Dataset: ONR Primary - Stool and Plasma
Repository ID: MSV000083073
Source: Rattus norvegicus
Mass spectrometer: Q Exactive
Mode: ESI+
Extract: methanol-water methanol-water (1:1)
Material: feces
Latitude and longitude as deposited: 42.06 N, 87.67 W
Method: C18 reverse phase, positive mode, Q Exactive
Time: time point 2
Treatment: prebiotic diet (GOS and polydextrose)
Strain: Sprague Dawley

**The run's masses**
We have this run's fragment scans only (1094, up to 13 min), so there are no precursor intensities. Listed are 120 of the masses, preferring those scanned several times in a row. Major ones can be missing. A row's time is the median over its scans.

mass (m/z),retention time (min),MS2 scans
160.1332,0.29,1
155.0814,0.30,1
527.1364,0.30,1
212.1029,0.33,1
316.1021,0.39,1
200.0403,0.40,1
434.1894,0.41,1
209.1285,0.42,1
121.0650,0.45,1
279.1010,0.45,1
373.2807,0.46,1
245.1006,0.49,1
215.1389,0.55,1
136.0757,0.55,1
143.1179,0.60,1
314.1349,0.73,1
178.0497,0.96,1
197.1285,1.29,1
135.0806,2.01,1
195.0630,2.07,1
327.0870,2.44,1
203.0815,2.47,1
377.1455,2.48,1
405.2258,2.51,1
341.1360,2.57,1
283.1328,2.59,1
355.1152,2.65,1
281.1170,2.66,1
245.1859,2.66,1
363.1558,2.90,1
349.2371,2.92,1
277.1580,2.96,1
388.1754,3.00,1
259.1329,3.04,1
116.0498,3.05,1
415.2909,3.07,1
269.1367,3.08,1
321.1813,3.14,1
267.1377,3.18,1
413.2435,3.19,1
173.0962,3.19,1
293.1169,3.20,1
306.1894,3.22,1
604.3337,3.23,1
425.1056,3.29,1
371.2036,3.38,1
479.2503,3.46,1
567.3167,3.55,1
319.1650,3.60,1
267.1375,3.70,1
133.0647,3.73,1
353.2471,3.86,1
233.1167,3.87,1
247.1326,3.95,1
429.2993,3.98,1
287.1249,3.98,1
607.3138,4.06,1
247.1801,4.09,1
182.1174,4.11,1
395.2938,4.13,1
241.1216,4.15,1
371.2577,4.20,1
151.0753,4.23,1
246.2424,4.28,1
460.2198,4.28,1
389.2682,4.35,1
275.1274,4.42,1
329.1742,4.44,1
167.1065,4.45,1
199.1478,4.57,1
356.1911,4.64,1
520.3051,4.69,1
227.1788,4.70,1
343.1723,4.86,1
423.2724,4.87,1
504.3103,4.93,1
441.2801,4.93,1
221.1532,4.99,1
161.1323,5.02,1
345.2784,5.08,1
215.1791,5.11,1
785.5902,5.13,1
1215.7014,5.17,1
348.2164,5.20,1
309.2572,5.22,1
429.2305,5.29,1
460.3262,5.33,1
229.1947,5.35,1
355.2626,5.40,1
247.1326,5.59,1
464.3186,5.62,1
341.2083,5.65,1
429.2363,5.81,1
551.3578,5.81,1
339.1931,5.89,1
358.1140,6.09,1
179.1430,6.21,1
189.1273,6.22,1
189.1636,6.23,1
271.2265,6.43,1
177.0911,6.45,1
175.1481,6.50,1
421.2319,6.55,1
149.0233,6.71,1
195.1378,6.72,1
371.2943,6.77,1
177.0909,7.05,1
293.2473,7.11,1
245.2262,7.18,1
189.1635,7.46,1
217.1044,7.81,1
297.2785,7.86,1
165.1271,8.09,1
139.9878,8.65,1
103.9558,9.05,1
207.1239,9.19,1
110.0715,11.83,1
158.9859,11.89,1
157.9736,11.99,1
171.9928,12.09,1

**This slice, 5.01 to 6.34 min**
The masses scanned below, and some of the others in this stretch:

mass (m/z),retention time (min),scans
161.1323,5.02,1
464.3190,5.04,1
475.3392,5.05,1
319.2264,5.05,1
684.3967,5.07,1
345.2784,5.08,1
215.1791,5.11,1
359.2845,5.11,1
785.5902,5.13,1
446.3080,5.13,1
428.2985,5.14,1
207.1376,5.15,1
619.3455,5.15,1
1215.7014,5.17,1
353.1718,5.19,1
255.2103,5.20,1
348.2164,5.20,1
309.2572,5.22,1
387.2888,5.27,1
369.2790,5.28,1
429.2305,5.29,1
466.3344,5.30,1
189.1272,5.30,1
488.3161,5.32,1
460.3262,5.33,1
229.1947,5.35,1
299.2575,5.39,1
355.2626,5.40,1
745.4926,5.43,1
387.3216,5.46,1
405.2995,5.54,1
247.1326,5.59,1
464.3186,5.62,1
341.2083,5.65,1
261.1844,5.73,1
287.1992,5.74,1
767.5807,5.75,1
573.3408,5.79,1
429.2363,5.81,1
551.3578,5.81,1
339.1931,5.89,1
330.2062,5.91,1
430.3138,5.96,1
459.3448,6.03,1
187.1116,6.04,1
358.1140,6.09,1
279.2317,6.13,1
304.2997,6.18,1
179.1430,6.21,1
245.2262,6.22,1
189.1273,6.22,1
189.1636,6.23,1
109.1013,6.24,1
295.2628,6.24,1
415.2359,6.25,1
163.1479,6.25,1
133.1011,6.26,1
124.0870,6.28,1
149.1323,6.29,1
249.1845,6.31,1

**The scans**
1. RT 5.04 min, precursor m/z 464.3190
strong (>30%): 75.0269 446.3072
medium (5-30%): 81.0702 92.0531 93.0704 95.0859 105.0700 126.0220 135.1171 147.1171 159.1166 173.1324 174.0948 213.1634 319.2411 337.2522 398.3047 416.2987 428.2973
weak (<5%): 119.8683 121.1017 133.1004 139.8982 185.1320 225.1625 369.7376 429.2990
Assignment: Tentatively CSCCNC(=O)CCC(C)C1CCC2C3C(O)CC4CC(O)CCC4(C)C3CC(O)C12C (C27H47NO4S, [M+H-H2O]+). Likely class: Steroids and steroid derivatives.
Peak assignments: m/z 446.3072 C27H44NO2S+ | m/z 428.2973 C27H42NOS+ | m/z 416.2987 C26H42NOS+ | m/z 398.3047 C26H40NO2+ | m/z 337.2522 C24H33O+ | m/z 319.2411 C24H31+ | m/z 213.1634 C16H21+ | m/z 185.1320 C14H17+ | m/z 174.0948 C8H16NOS+ | m/z 173.1324 C13H17+ | m/z 159.1166 C12H15+ | m/z 147.1171 C11H15+ | m/z 135.1171 C10H15+ | m/z 133.1004 C10H13+ | m/z 126.0220 C2H8NO3S+ | m/z 121.1017 C9H13+ | m/z 105.0700 C8H9+ | m/z 95.0859 C7H11+ | m/z 93.0704 C7H9+ | m/z 92.0531 C3H10NS+ | m/z 81.0702 C6H9+ | m/z 75.0269 C3H7S+
Possible structures for C27H47NO4S [M+H-H2O]+ (probability): CSCCNC(=O)CCC(C)C1CCC2C3C(O)CC4CC(O)CCC4(C)C3CC(O)C12C: 56% | CSCCNC(=O)CCC(C)C1CCC2C3C(O)C(O)C4CC(O)CCC4(C)C3CCC12C: 9% | something else: 35%

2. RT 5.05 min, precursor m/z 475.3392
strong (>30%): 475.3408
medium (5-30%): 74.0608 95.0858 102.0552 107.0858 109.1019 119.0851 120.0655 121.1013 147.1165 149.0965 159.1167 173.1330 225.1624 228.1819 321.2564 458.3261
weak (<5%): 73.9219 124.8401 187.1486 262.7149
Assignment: Fragments with one fitting formula: 173.1330 C13H17+, 159.1167 C12H15+, 149.0965 C10H13O+, 147.1165 C11H15+, 121.1013 C9H13+, 120.0655 C4H10NO3+, 119.0851 C9H11+, 109.1019 C8H13+, 107.0858 C8H11+, 102.0552 C4H8NO2+, 95.0858 C7H11+.

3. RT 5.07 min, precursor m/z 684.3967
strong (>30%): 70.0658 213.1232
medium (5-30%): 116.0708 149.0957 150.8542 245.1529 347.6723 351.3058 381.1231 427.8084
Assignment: Fragments with one fitting formula: 116.0708 C5H10NO2+, 70.0658 C4H8N+. Commonly read as 70.0658 (proline immonium), though other structures fit.

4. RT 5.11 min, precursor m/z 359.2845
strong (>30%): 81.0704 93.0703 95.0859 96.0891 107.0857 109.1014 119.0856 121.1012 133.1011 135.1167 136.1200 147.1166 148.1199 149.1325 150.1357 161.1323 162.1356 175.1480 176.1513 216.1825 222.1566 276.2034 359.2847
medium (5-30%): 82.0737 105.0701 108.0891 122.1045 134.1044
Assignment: Fragments with one fitting formula: 149.1325 C11H17+, 147.1166 C11H15+, 135.1167 C10H15+, 133.1011 C10H13+, 121.1012 C9H13+, 119.0856 C9H11+, 109.1014 C8H13+, 107.0857 C8H11+, 105.0701 C8H9+, 95.0859 C7H11+, 93.0703 C7H9+, 81.0704 C6H9+.

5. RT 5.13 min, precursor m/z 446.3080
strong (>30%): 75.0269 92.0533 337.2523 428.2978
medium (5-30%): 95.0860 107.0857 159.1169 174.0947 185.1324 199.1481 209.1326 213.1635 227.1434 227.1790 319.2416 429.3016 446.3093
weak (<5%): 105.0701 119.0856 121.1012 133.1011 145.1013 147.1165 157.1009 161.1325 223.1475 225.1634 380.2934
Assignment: Tentatively CSCCNC(=O)CCC(C)C1CCC2C3C(O)CC4CC(O)CCC4(C)C3CC(O)C12C (C27H47NO4S, [M+H-2H2O]+).
Peak assignments: m/z 446.3093 precursor | m/z 428.2978 C27H42NOS+ | m/z 380.2934 C26H38NO+ | m/z 337.2523 C24H33O+ | m/z 319.2416 C24H31+ | m/z 227.1790 C17H23+ | m/z 227.1434 C16H19O+ | m/z 225.1634 C17H21+ | m/z 223.1475 C17H19+ | m/z 213.1635 C16H21+ | m/z 209.1326 C16H17+ | m/z 199.1481 C15H19+ | m/z 185.1324 C14H17+ | m/z 174.0947 C8H16NOS+ | m/z 161.1325 C12H17+ | m/z 159.1169 C12H15+ | m/z 157.1009 C12H13+ | m/z 147.1165 C11H15+ | m/z 145.1013 C11H13+ | m/z 133.1011 C10H13+ | m/z 121.1012 C9H13+ | m/z 119.0856 C9H11+ | m/z 107.0857 C8H11+ | m/z 105.0701 C8H9+ | m/z 95.0860 C7H11+ | m/z 92.0533 C3H10NS+ | m/z 75.0269 C3H7S+
Possible structures for C27H47NO4S [M+H-2H2O]+ (probability): CSCCNC(=O)CCC(C)C1CCC2C3C(O)CC4CC(O)CCC4(C)C3CC(O)C12C: 67% | something else: 33%

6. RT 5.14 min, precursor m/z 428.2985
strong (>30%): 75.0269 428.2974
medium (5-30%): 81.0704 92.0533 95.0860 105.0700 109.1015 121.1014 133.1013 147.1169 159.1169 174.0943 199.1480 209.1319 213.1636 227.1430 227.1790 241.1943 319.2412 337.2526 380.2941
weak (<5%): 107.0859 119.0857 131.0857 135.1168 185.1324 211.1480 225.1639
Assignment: Ion formula probably C27H42NOS+.
Peak assignments: m/z 428.2974 precursor | m/z 380.2941 C26H38NO+ | m/z 337.2526 C24H33O+ | m/z 319.2412 C24H31+ | m/z 241.1943 C18H25+ | m/z 227.1790 C17H23+ | m/z 227.1430 C16H19O+ | m/z 225.1639 C17H21+ | m/z 213.1636 C16H21+ | m/z 209.1319 C16H17+ | m/z 199.1480 C15H19+ | m/z 185.1324 C14H17+ | m/z 174.0943 C8H16NOS+ | m/z 159.1169 C12H15+ | m/z 147.1169 C11H15+ | m/z 135.1168 C10H15+ | m/z 133.1013 C10H13+ | m/z 131.0857 C10H11+ | m/z 121.1014 C9H13+ | m/z 119.0857 C9H11+ | m/z 109.1015 C8H13+ | m/z 107.0859 C8H11+ | m/z 105.0700 C8H9+ | m/z 95.0860 C7H11+ | m/z 92.0533 C3H10NS+ | m/z 81.0704 C6H9+ | m/z 75.0269 C3H7S+
Possible structures for C27H45NO3S [M+H-2H2O]+ (probability): CSCCNC(=O)CCC(C)C1CCC2C3C=CC4CC(O)CCC4(C)C3CC(O)C12C (in silico): 19% | something else: 81%

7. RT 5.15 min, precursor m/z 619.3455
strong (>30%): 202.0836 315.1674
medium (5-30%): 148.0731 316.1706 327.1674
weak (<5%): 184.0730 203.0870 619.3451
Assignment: Likely Stercobilinogen, CCC1C(=O)NC(Cc2[nH]c(Cc3[nH]c(CC4NC(=O)C(C)C4CC)c(C)c3CCC(=O)O)c(CCC(=O)O)c2C)C1C (C33H48N4O6, [M+Na]+).
Peak assignments: m/z 619.3451 precursor | m/z 202.0836 C10H13NNaO2+ | m/z 148.0731 C7H11NNaO+
Possible structures for C33H48N4O6 [M+Na]+ (probability): Stercobilinogen, CCC1C(=O)NC(Cc2[nH]c(Cc3[nH]c(CC4NC(=O)C(C)C4CC)c(C)c3CCC(=O)O)c(CCC(=O)O)c2C)C1C: 77% | something else: 23%

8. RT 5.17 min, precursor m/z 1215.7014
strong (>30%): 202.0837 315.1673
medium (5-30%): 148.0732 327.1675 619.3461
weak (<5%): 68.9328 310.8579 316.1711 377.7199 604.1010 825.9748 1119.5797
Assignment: Appears at about the same time as scan 7, and together they fit one molecule, C33H48N4O6, as [M+Na]+ there and [2M+Na]+ here. That would make the ion C66H96N8NaO12+.
Peak assignments: m/z 148.0732 C7H11NNaO+

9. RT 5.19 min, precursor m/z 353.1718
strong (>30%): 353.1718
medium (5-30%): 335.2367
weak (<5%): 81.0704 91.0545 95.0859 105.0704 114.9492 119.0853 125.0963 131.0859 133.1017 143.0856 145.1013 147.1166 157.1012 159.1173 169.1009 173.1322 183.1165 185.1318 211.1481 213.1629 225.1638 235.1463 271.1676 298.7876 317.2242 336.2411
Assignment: Ion formula probably C20H26NaO4+. A better scan would help confirm this.
Peak assignments: m/z 353.1718 precursor | m/z 271.1676 C16H24NaO2+ | m/z 225.1638 C17H21+ | m/z 213.1629 C16H21+ | m/z 211.1481 C16H19+ | m/z 185.1318 C14H17+ | m/z 183.1165 C14H15+ | m/z 173.1322 C13H17+ | m/z 169.1009 C13H13+ | m/z 159.1173 C12H15+ | m/z 157.1012 C12H13+ | m/z 147.1166 C11H15+ | m/z 145.1013 C11H13+ | m/z 143.0856 C11H11+ | m/z 133.1017 C10H13+ | m/z 131.0859 C10H11+ | m/z 125.0963 C8H13O+ | m/z 119.0853 C9H11+ | m/z 105.0704 C8H9+ | m/z 95.0859 C7H11+ | m/z 91.0545 C7H7+ | m/z 81.0704 C6H9+

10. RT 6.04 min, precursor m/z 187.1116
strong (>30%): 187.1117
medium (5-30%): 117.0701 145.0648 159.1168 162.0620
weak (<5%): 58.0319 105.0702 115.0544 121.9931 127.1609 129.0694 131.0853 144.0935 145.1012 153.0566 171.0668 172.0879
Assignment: Composition C13H15O+; not identified further.
Peak assignments: m/z 187.1117 precursor | m/z 172.0879 C12H12O+• | m/z 159.1168 C12H15+ | m/z 145.1012 C11H13+ | m/z 145.0648 C10H9O+ | m/z 131.0853 C10H11+ | m/z 129.0694 C10H9+ | m/z 117.0701 C9H9+

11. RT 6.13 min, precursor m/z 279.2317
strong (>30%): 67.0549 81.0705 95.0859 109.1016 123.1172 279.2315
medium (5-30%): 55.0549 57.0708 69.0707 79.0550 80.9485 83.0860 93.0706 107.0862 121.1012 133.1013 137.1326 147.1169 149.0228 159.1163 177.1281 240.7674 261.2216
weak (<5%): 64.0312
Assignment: Composition C18H31O2+; not identified further. Likely class: Fatty Acyls.
Peak assignments: m/z 279.2315 precursor | m/z 261.2216 C18H29O+ | m/z 177.1281 C12H17O+ | m/z 147.1169 C11H15+ | m/z 137.1326 C10H17+ | m/z 133.1013 C10H13+ | m/z 123.1172 C9H15+ | m/z 121.1012 C9H13+ | m/z 109.1016 C8H13+ | m/z 107.0862 C8H11+ | m/z 95.0859 C7H11+ | m/z 93.0706 C7H9+ | m/z 83.0860 C6H11+ | m/z 81.0705 C6H9+ | m/z 79.0550 C6H7+ | m/z 69.0707 C5H9+ | m/z 67.0549 C5H7+ | m/z 57.0708 C4H9+ | m/z 55.0549 C4H7+

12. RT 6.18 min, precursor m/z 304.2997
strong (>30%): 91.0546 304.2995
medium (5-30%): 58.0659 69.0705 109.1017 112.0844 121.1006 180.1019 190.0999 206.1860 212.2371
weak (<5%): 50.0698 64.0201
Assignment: Benzododecinium, CCCCCCCCCCCC[N+](C)(C)Cc1ccccc1 or a close isomer (C21H38N, [M]+). Likely class: Benzene and substituted derivatives.
Peak assignments: m/z 304.2995 precursor | m/z 212.2371 C14H30N+ | m/z 121.1006 C9H13+ | m/z 109.1017 C8H13+ | m/z 91.0546 C7H7+ | m/z 69.0705 C5H9+ | m/z 58.0659 C3H8N+

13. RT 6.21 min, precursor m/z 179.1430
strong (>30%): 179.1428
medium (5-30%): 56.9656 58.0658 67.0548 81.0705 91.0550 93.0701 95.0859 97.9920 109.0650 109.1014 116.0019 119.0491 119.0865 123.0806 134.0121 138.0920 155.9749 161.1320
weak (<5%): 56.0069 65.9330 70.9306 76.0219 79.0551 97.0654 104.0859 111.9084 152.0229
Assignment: Composition C12H19O+; not identified further.
Peak assignments: m/z 179.1428 precursor | m/z 161.1320 C12H17+ | m/z 123.0806 C8H11O+ | m/z 119.0865 C9H11+ | m/z 109.1014 C8H13+ | m/z 109.0650 C7H9O+ | m/z 97.0654 C6H9O+ | m/z 95.0859 C7H11+ | m/z 93.0701 C7H9+ | m/z 91.0550 C7H7+ | m/z 81.0705 C6H9+ | m/z 79.0551 C6H7+ | m/z 67.0548 C5H7+
Possible structures for C12H18O [M+H]+ (probability): Propofol, CC(C)c1cccc(C(C)C)c1O: 35% | dodeca-2,4,6-trienal, CCCCCC=CC=CC=CC=O: 6% | something else: 59%

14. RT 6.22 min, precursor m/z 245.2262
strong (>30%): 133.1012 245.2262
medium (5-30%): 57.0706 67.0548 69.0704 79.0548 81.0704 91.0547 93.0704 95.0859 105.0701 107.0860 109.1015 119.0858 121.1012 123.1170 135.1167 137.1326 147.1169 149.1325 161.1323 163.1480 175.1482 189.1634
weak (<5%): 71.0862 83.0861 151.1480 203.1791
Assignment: Composition C18H29+; not identified further.
Peak assignments: m/z 245.2262 precursor | m/z 203.1791 C15H23+ | m/z 189.1634 C14H21+ | m/z 175.1482 C13H19+ | m/z 163.1480 C12H19+ | m/z 161.1323 C12H17+ | m/z 151.1480 C11H19+ | m/z 149.1325 C11H17+ | m/z 147.1169 C11H15+ | m/z 137.1326 C10H17+ | m/z 135.1167 C10H15+ | m/z 133.1012 C10H13+ | m/z 123.1170 C9H15+ | m/z 121.1012 C9H13+ | m/z 119.0858 C9H11+ | m/z 109.1015 C8H13+ | m/z 107.0860 C8H11+ | m/z 105.0701 C8H9+ | m/z 95.0859 C7H11+ | m/z 93.0704 C7H9+ | m/z 91.0547 C7H7+ | m/z 83.0861 C6H11+ | m/z 81.0704 C6H9+ | m/z 79.0548 C6H7+ | m/z 71.0862 C5H11+ | m/z 69.0704 C5H9+ | m/z 67.0548 C5H7+ | m/z 57.0706 C4H9+

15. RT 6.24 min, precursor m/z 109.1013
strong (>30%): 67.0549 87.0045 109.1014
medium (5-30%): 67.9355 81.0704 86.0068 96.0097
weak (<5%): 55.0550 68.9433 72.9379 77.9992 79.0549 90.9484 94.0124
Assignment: Composition C8H13+; not identified further. A better scan would help confirm this.

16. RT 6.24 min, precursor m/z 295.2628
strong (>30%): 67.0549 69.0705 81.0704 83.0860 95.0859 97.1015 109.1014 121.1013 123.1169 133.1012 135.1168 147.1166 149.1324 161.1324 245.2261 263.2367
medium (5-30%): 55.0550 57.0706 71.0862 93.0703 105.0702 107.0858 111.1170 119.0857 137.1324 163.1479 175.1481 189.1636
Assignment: A weak lead: FA 18:1;O methyl ester, C19H36O3, [M+H-H2O]+.
Peak assignments: m/z 263.2367 C18H31O+ | m/z 245.2261 C18H29+ | m/z 163.1479 C12H19+ | m/z 161.1324 C12H17+ | m/z 149.1324 C11H17+ | m/z 147.1166 C11H15+ | m/z 137.1324 C10H17+ | m/z 135.1168 C10H15+ | m/z 133.1012 C10H13+ | m/z 123.1169 C9H15+ | m/z 121.1013 C9H13+ | m/z 119.0857 C9H11+ | m/z 111.1170 C8H15+ | m/z 109.1014 C8H13+ | m/z 107.0858 C8H11+ | m/z 105.0702 C8H9+ | m/z 97.1015 C7H13+ | m/z 95.0859 C7H11+ | m/z 93.0703 C7H9+ | m/z 83.0860 C6H11+ | m/z 81.0704 C6H9+ | m/z 71.0862 C5H11+ | m/z 69.0705 C5H9+ | m/z 67.0549 C5H7+ | m/z 57.0706 C4H9+ | m/z 55.0550 C4H7+

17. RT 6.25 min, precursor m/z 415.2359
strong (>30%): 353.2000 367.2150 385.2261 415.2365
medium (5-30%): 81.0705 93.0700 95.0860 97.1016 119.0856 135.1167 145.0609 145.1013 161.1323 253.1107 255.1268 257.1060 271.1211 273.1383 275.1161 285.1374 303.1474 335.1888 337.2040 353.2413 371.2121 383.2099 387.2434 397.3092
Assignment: Losses from the precursor: CH2O to 385.2261, CH4O to 383.2099. Fragments with one fitting formula: 161.1323 C12H17+, 145.1013 C11H13+, 145.0609 C5H9N2O3+, 135.1167 C10H15+, 119.0856 C9H11+, 97.1016 C7H13+, 95.0860 C7H11+, 93.0700 C7H9+, 81.0705 C6H9+.

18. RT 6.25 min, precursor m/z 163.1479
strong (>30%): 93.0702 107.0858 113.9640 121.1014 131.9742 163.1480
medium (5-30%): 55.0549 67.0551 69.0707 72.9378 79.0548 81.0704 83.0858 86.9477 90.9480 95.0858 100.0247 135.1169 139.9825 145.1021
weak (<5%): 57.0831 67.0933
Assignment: Composition C12H19+; not identified further.
Peak assignments: m/z 163.1480 precursor | m/z 135.1169 C10H15+ | m/z 121.1014 C9H13+ | m/z 107.0858 C8H11+ | m/z 95.0858 C7H11+ | m/z 93.0702 C7H9+ | m/z 83.0858 C6H11+ | m/z 81.0704 C6H9+ | m/z 79.0548 C6H7+ | m/z 69.0707 C5H9+ | m/z 67.0551 C5H7+ | m/z 55.0549 C4H7+

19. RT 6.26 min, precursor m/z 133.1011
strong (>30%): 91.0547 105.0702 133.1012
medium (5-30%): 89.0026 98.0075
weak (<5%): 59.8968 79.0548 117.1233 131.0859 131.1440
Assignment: Composition C10H13+; not identified further.
Peak assignments: m/z 133.1012 precursor | m/z 105.0702 C8H9+ | m/z 91.0547 C7H7+ | m/z 79.0548 C6H7+

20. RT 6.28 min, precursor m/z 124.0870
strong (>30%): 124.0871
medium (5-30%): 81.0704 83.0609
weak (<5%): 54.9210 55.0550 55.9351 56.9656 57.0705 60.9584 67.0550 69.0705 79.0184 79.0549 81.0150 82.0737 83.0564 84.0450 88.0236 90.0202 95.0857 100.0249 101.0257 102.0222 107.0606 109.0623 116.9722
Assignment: Ion formula probably C6H10N3+.

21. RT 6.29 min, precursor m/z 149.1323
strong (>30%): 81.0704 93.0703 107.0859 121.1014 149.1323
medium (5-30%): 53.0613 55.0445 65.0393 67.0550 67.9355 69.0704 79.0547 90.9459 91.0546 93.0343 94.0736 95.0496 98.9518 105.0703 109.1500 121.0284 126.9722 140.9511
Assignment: Composition C11H17+; not identified further.
Peak assignments: m/z 149.1323 precursor | m/z 121.1014 C9H13+ | m/z 107.0859 C8H11+ | m/z 105.0703 C8H9+ | m/z 93.0703 C7H9+ | m/z 91.0546 C7H7+ | m/z 81.0704 C6H9+ | m/z 79.0547 C6H7+ | m/z 69.0704 C5H9+ | m/z 67.0550 C5H7+ | m/z 65.0393 C5H5+

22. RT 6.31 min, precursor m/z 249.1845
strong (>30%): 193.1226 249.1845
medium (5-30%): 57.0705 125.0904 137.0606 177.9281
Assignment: Likely 3',5'-Bis(tert-butyl)-4'-hydroxyacetophenone, CC(=O)c1cc(C(C)(C)C)c(O)c(C(C)(C)C)c1 (C16H24O2, [M+H]+).
Peak assignments: m/z 249.1845 precursor | m/z 193.1226 C12H17O2+ (*c1cc(C(C)=O)cc(C(C)(C)C)c1O) | m/z 137.0606 C8H9O2+ | m/z 57.0705 C4H9+ (*C(C)(C)C)
Possible structures for C16H24O2 [M+H]+ (probability): 3',5'-Bis(tert-butyl)-4'-hydroxyacetophenone, CC(=O)c1cc(C(C)(C)C)c(O)c(C(C)(C)C)c1: 76% | 1-(3,5-ditert-butyl-2-hydroxyphenyl)ethanone, CC(=O)c1cc(C(C)(C)C)cc(C(C)(C)C)c1O: 3% | 7-tert-butyl-2,2,8-trimethyl-3,4-dihydrochromen-6-ol, Cc1c2c(cc(O)c1C(C)(C)C)CCC(C)(C)O2: 3% | something else: 18%

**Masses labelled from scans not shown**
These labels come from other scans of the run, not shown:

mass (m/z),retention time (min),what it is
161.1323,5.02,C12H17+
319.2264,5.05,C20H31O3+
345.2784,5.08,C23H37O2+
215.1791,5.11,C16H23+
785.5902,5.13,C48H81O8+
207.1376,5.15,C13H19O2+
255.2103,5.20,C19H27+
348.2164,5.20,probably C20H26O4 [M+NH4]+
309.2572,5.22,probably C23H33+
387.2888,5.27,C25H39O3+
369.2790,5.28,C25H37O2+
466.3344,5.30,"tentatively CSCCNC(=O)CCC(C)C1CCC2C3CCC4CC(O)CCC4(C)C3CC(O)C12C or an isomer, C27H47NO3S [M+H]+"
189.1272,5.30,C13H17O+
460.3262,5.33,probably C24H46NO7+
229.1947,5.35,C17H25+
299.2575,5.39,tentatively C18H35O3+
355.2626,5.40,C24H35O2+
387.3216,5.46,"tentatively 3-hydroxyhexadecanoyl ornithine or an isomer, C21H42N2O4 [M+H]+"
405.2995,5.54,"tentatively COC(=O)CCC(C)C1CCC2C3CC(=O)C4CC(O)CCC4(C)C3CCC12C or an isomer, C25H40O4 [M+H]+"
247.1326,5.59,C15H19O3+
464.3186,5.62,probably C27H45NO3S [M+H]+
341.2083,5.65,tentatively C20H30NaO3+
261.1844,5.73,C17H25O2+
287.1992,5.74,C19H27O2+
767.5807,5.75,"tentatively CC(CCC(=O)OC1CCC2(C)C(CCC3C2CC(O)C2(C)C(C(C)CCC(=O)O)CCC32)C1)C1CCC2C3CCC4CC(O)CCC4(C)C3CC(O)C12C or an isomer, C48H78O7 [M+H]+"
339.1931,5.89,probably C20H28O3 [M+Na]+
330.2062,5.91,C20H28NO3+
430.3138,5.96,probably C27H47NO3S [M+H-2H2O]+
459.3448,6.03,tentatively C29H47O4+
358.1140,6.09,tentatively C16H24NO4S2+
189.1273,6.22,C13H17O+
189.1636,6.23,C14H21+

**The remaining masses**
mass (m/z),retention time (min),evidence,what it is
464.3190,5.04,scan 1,"tentatively CSCCNC(=O)CCC(C)C1CCC2C3C(O)CC4CC(O)CCC4(C)C3CC(O)C12C, C27H47NO4S [M+H-H2O]+"
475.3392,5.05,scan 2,unknown
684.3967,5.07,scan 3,unknown
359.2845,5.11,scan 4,unknown
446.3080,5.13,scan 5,"tentatively CSCCNC(=O)CCC(C)C1CCC2C3C(O)CC4CC(O)CCC4(C)C3CC(O)C12C, C27H47NO4S [M+H-2H2O]+"
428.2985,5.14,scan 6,tentatively C27H42NOS+
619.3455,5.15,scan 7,"likely Stercobilinogen, C33H48N4O6 [M+Na]+"
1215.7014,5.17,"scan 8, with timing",probably [2M+Na]+ of the molecule that gives 619.3455 (likely Stercobilinogen)
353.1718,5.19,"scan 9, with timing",probably [M+Na]+ of the molecule that gives 348.2164 (C20H26O4)
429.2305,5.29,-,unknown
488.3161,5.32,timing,probably [M+Na]+ of the molecule that gives 466.3344 (C27H47NO3S)
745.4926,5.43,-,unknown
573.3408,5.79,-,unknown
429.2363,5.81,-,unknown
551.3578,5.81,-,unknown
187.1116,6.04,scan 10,C13H15O+
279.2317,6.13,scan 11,C18H31O2+
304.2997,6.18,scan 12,"Benzododecinium or an isomer, C21H38N [M]+, usually a lab contaminant"
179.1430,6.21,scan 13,C12H19O+
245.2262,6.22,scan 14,C18H29+
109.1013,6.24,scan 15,probably C8H13+
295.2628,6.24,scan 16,"tentatively FA 18:1;O methyl ester, C19H36O3 [M+H-H2O]+"
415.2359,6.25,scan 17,unknown
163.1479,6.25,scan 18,C12H19+
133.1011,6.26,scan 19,C10H13+
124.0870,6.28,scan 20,tentatively C6H10N3+
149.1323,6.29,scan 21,C11H17+
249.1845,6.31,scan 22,"likely 3',5'-Bis(tert-butyl)-4'-hydroxyacetophenone, C16H24O2 [M+H]+, usually a lab contaminant"

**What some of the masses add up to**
- At 5.15 min, 2 masses probably come from one molecule, likely Stercobilinogen (C33H48N4O6): 619.3455 [M+Na]+ and 1215.7014 [2M+Na]+.
- At 5.20 min, 2 masses probably come from one molecule, C20H26O4: 348.2164 [M+NH4]+ and 353.1718 [M+Na]+.
- At 5.30 min, 2 masses probably come from one molecule, tentatively CSCCNC(=O)CCC(C)C1CCC2C3CCC4CC(O)CCC4(C)C3CC(O)C12C or an isomer (C27H47NO3S): 466.3344 [M+H]+ and 488.3161 [M+Na]+.